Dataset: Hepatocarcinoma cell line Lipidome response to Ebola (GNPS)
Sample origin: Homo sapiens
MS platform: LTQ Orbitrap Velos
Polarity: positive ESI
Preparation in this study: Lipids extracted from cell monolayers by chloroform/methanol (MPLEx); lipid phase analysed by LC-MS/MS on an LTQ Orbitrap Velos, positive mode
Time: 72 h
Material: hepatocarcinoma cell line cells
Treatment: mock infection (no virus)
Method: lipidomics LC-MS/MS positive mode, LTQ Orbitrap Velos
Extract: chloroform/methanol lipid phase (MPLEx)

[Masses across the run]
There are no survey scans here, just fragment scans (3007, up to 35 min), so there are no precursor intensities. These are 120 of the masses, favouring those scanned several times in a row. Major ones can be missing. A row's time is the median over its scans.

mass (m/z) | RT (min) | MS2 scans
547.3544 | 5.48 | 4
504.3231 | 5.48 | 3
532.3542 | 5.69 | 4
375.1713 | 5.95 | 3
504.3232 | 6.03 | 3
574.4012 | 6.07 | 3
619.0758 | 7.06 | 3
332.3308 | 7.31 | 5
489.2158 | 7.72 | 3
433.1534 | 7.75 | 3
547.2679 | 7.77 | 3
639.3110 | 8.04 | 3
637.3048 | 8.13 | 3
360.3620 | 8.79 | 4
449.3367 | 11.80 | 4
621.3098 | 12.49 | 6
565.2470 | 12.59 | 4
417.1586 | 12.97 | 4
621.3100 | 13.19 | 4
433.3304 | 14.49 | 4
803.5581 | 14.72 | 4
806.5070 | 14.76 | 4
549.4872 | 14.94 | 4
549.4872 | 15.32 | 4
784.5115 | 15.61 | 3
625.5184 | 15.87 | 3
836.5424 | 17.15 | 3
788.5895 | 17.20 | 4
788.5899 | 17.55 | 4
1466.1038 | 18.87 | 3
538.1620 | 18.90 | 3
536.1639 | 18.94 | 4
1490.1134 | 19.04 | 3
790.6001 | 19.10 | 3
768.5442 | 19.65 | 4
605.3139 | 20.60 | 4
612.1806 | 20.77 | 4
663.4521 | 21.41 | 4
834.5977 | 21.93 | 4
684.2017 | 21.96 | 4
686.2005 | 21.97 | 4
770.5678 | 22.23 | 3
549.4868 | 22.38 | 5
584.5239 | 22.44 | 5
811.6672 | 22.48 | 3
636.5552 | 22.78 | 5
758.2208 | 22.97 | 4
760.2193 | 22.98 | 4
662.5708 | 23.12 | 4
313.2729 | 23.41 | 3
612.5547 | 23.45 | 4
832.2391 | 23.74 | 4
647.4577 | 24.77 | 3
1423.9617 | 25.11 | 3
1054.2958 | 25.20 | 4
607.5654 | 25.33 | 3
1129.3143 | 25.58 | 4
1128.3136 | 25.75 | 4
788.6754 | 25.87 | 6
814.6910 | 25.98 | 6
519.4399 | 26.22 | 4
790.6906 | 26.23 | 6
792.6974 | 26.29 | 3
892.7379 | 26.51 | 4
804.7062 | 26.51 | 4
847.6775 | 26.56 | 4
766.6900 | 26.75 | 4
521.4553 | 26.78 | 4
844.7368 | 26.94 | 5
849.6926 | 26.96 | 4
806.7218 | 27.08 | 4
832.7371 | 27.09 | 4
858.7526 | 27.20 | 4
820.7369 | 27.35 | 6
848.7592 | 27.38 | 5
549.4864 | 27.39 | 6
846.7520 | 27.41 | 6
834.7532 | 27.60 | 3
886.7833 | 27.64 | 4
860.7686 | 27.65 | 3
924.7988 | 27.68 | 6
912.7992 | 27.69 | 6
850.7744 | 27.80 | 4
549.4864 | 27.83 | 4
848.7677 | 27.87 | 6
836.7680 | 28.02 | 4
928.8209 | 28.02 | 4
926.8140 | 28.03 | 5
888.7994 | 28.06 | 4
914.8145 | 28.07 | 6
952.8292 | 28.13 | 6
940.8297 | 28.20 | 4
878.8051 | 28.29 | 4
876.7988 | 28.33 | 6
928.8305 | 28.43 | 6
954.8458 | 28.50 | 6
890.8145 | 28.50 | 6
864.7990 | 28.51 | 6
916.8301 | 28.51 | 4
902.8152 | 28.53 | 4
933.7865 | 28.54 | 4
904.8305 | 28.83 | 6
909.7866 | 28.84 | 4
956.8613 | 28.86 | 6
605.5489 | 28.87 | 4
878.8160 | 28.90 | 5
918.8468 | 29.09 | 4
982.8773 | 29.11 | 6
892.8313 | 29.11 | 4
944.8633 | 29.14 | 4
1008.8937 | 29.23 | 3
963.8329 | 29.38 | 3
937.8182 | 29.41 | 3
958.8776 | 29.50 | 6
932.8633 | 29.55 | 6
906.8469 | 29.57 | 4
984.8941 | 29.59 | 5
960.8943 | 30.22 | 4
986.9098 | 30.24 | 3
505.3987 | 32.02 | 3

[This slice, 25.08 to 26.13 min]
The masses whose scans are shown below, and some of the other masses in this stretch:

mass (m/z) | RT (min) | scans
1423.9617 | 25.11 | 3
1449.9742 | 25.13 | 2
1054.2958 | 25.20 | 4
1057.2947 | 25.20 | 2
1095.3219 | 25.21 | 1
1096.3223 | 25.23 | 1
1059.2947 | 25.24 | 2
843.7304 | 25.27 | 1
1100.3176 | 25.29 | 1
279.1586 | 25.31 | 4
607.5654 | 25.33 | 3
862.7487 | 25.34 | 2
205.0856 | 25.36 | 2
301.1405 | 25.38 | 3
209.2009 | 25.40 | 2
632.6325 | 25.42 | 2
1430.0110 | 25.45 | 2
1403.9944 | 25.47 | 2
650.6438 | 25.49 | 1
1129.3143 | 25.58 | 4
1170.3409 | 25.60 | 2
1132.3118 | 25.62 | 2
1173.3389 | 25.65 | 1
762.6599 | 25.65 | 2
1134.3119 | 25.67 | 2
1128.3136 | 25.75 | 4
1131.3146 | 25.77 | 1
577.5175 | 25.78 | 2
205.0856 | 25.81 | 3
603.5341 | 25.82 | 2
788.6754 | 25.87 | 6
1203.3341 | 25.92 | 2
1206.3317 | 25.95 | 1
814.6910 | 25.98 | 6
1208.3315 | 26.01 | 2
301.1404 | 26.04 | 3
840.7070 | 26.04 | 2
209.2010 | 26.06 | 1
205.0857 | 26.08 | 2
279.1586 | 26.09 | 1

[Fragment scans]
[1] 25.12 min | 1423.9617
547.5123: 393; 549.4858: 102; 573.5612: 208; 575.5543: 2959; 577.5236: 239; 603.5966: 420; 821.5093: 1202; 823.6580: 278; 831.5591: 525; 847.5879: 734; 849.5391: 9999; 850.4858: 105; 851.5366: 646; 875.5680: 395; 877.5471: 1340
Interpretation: Ion formula probably C77H142NaO17P2+. A better scan would help confirm this. Some main peaks are unassigned, so the spectrum may be mixed.

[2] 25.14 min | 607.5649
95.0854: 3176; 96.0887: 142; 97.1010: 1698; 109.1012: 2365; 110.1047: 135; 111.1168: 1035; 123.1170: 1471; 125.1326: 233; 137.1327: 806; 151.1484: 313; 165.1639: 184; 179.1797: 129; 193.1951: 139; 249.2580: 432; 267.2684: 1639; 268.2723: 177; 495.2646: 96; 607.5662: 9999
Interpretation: Ion formula C39H75O4+; adduct and structure open. Class: Glycerolipids.
Annotated peaks:
- 95.0854 C7H11+
- 97.1010 C7H13+
- 109.1012 C8H13+
- 111.1168 C8H15+
- 123.1170 C9H15+
- 125.1326 C9H17+
- 137.1327 C10H17+
- 151.1484 C11H19+
- 165.1639 C12H21+
- 179.1797 C13H23+
- 193.1951 C14H25+
- 249.2580 C18H33+
- 267.2684 C18H35O+
- 607.5662 C39H75O4+ (precursor)

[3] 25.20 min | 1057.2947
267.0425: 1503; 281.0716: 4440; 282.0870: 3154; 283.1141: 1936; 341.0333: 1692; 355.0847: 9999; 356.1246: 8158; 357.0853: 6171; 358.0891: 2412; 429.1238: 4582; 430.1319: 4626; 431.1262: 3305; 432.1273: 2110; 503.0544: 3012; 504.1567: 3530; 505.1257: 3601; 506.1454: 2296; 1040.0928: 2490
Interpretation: Reads as siloxane background ion. A better scan would help confirm this.

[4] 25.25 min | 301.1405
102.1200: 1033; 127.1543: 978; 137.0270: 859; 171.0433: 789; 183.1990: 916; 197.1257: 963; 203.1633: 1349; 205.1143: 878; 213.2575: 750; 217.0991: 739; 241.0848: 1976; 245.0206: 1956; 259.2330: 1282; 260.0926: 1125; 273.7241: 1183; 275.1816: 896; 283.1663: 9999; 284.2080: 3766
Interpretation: Ion formula probably C16H22NaO4+. A better scan would help confirm this.

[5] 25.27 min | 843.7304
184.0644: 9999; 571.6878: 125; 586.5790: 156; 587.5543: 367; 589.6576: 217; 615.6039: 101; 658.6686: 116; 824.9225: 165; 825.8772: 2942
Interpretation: A weak lead: SM 44:1;O2, C49H99N2O6P, [M+H]+. A better scan would help confirm this.

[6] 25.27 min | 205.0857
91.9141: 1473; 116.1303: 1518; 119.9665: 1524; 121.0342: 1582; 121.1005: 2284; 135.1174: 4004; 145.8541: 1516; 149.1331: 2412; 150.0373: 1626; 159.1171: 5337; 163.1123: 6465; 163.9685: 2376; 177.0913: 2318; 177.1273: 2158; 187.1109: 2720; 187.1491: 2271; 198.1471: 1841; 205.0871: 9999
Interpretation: Ion formula probably C12H13O3+. A better scan would help confirm this.

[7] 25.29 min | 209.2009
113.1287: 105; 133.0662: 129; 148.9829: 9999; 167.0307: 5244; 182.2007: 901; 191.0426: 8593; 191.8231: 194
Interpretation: Ion formula C13H25N2+; adduct and structure open. A better scan would help confirm this. Some main peaks are unassigned, so the spectrum may be mixed.

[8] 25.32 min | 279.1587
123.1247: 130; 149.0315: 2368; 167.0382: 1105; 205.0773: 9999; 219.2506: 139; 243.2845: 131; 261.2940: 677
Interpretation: Ion formula C16H23O4+; adduct and structure open. A better scan would help confirm this. Some main peaks are unassigned, so the spectrum may be mixed.

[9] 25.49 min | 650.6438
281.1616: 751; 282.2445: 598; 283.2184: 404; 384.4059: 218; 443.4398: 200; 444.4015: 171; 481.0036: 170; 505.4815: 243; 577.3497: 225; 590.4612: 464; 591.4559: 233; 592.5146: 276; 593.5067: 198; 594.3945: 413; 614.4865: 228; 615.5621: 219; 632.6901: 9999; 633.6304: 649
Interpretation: Ion formula probably C42H84NO3+. A better scan would help confirm this. Some main peaks are unassigned, so the spectrum may be mixed.

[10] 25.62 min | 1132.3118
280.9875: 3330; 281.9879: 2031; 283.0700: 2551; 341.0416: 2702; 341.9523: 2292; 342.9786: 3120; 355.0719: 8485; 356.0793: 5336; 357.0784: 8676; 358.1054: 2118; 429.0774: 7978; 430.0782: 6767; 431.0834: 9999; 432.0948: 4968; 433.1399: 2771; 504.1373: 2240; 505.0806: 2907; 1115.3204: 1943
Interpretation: Reads as siloxane background ion. A better scan would help confirm this.

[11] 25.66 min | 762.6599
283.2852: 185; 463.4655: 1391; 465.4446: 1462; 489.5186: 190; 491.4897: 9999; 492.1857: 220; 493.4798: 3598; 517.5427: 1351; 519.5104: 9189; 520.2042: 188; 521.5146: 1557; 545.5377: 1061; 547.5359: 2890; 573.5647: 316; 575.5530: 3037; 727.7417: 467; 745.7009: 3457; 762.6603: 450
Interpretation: Ion formula C47H88NO6+; adduct and structure open. A better scan would help confirm this.

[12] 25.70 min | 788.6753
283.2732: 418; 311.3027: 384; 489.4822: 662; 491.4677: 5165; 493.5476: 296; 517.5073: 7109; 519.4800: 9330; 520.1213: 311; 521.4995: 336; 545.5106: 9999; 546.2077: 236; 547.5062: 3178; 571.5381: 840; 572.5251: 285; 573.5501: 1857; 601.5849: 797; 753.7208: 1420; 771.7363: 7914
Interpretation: Ion formula probably C49H90NO6+. A better scan would help confirm this.

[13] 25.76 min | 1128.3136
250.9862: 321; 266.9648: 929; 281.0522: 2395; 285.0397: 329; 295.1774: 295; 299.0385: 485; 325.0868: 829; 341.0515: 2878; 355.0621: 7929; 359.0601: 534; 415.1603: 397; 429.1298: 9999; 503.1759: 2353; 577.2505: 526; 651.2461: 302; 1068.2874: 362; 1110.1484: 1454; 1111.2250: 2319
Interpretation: Reads as siloxane background ion. A better scan would help confirm this.

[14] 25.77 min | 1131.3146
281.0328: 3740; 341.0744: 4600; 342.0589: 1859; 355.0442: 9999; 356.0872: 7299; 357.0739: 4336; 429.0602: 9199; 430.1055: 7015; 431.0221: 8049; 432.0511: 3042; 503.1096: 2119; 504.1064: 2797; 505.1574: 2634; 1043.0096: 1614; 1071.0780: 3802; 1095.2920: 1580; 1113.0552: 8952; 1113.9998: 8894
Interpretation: Ion formula probably C50H60NaO28+.
Annotated peaks:
- 342.0589 C14H14O10+•
- 355.0442 C18H11O8+
- 356.0872 C17H17NaO7+•
- 357.0739 C20H14NaO5+
- 429.0602 C24H13O8+
- 430.1055 C25H18O7+•
- 431.0221 C17H12NaO12+
- 432.0511 C14H17NaO14+•
- 504.1064 C27H20O10+•

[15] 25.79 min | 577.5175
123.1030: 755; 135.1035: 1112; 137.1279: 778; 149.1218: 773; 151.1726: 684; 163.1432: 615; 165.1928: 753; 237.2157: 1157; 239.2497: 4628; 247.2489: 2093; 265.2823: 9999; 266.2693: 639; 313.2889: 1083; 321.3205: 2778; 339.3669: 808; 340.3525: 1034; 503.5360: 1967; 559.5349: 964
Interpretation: Ion formula probably C37H69O4+. A better scan would help confirm this.

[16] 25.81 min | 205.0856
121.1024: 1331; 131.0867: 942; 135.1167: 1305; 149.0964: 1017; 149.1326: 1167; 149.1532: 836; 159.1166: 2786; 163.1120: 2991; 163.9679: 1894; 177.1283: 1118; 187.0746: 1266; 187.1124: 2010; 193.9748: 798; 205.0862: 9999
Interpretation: Ion formula probably C12H13O3+. A better scan would help confirm this.

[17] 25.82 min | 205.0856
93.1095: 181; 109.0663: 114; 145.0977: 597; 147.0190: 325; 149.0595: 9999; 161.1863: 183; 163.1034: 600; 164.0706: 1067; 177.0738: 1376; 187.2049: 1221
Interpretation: Ion formula probably C12H13O3+.
Annotated peaks:
- 149.0595 C9H9O2+ loss of C3H4O

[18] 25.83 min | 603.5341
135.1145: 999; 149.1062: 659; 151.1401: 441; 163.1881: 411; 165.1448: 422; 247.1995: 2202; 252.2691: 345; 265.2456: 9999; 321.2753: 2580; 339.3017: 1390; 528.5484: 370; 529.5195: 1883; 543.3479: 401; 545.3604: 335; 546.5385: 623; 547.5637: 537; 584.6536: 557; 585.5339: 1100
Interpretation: Ion formula C39H71O4+; adduct and structure open. A better scan would help confirm this.

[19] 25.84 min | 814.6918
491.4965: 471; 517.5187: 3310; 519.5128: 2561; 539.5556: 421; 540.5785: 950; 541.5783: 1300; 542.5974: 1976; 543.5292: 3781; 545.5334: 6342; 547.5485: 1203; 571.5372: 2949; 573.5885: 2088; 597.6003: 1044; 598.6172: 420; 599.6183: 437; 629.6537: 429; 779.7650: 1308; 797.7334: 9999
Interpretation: Ion formula probably C51H92NO6+. A better scan would help confirm this.

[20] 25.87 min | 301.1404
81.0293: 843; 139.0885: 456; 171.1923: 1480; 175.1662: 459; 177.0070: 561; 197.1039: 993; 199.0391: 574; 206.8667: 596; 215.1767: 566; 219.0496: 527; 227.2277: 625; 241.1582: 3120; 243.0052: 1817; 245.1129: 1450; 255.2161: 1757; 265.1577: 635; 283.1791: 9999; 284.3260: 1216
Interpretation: Ion formula probably C16H22NaO4+. A better scan would help confirm this.

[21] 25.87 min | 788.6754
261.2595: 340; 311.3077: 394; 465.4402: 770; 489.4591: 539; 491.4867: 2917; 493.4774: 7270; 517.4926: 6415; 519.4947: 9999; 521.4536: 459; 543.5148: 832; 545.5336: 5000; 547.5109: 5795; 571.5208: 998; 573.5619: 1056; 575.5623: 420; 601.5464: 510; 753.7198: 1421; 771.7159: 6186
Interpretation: Ion formula probably C49H90NO6+.

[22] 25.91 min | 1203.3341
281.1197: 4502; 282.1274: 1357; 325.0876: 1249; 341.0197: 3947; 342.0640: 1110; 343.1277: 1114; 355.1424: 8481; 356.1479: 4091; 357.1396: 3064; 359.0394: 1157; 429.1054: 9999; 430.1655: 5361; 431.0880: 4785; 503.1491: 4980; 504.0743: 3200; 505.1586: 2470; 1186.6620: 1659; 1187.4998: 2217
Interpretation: Reads as siloxane background ion. A better scan would help confirm this.

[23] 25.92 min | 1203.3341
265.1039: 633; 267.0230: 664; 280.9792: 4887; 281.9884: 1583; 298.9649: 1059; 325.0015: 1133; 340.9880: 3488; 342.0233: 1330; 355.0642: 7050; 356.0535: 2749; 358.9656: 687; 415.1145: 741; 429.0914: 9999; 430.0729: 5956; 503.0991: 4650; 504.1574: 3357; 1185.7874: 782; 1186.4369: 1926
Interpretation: Reads as siloxane background ion. A better scan would help confirm this.

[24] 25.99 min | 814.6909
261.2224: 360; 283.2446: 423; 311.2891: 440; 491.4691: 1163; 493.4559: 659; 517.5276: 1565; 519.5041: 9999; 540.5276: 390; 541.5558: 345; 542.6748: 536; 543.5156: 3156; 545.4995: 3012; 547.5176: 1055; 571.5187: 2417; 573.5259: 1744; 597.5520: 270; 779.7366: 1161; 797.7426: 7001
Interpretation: Ion formula probably C51H92NO6+. A better scan would help confirm this.

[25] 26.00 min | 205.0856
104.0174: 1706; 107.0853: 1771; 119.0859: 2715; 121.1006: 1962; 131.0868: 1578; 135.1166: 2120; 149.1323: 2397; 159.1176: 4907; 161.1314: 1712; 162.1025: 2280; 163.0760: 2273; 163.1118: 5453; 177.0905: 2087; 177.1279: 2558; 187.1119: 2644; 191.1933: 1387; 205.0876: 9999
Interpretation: Ion formula probably C12H13O3+. A better scan would help confirm this.

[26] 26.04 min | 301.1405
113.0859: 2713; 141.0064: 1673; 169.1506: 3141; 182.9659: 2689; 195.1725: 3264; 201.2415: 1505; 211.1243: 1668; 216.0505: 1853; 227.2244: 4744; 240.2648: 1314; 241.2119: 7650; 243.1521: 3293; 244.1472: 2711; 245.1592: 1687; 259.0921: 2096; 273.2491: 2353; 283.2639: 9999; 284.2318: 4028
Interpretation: No confident formula. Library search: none.

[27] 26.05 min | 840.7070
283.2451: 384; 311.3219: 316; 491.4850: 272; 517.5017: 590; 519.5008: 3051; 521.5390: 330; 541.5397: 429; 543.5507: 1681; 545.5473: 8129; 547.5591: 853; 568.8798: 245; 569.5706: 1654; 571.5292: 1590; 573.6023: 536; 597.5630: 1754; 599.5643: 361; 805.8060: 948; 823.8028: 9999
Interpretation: Ion formula probably C53H94NO6+.

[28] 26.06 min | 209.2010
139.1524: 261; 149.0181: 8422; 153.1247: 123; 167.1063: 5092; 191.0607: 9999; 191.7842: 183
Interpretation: Reads as siloxane background ion. A better scan would help confirm this.

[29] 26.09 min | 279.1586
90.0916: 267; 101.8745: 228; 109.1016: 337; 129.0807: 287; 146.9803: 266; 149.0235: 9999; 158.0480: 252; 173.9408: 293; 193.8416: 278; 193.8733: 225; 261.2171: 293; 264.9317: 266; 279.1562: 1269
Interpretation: Ion C16H23O4+, likely [M+H]+ of C16H22O4; structure open. Class: Benzene and substituted derivatives. A better scan would help confirm this.
Ranked candidates for C16H22O4 [M+H]+:
- Dibutyl phthalate, CCCCOC(=O)c1ccccc1C(=O)OCCCC: 42%
- Diisobutyl phthalate, CC(C)COC(=O)c1ccccc1C(=O)OCC(C)C: 6%
- Octyl hydrogen phthalate, CCCCCCCCOC(=O)c1ccccc1C(=O)O: 4%
- none of these: 48%
Annotated peaks:
- 149.0235 C8H5O3+ loss of C8H18O
- 279.1562 C16H23O4+ (precursor)

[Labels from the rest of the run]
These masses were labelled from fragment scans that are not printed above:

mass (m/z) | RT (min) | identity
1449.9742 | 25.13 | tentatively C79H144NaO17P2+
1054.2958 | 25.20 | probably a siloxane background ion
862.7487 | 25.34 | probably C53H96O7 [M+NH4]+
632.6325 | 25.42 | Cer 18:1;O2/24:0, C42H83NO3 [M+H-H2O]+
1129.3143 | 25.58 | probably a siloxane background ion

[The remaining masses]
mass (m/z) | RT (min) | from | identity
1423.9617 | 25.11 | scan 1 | tentatively C77H142NaO17P2+ (the spectrum may be mixed)
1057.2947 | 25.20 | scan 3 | probably a siloxane background ion
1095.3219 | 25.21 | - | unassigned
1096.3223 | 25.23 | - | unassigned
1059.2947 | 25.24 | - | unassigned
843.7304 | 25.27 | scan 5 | tentatively SM 44:1;O2, C49H99N2O6P [M+H]+
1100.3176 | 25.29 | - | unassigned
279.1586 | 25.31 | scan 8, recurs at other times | probably C16H23O4+ (the spectrum may be mixed) (perhaps background, or a peak's tail)
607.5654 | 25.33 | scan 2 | C39H75O4+
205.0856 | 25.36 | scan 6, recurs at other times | tentatively C12H13O3+ (perhaps background, or a peak's tail)
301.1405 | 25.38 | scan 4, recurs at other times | tentatively C16H22NaO4+ (perhaps background, or a peak's tail)
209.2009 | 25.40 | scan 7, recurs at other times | probably C13H25N2+ (the spectrum may be mixed) (perhaps background, or a peak's tail)
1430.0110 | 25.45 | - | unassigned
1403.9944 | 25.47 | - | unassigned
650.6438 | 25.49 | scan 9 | tentatively C42H84NO3+ (the spectrum may be mixed)
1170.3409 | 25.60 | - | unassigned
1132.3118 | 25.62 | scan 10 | probably a siloxane background ion
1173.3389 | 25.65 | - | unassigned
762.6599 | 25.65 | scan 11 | probably C47H88NO6+
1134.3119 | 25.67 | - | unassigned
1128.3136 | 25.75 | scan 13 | probably a siloxane background ion
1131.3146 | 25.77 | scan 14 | tentatively C50H60NaO28+
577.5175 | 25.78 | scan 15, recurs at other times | tentatively C37H69O4+ (perhaps background, or a peak's tail)
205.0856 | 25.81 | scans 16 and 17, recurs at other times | tentatively C12H13O3+ (perhaps background, or a peak's tail)
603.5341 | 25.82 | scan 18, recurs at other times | probably C39H71O4+ (perhaps background, or a peak's tail)
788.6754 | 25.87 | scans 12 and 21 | tentatively C49H90NO6+
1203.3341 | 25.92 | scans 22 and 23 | probably a siloxane background ion
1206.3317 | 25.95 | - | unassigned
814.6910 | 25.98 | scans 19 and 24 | tentatively C51H92NO6+
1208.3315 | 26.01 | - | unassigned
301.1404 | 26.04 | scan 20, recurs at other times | tentatively C16H22NaO4+ (perhaps background, or a peak's tail)
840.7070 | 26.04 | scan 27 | tentatively C53H94NO6+
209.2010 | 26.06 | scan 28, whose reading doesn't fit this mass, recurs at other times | unassigned (perhaps background, or a peak's tail)
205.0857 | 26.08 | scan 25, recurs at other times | tentatively C12H13O3+ (perhaps background, or a peak's tail)
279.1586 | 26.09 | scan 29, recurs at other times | probably C16H22O4 [M+H]+ (perhaps background, or a peak's tail)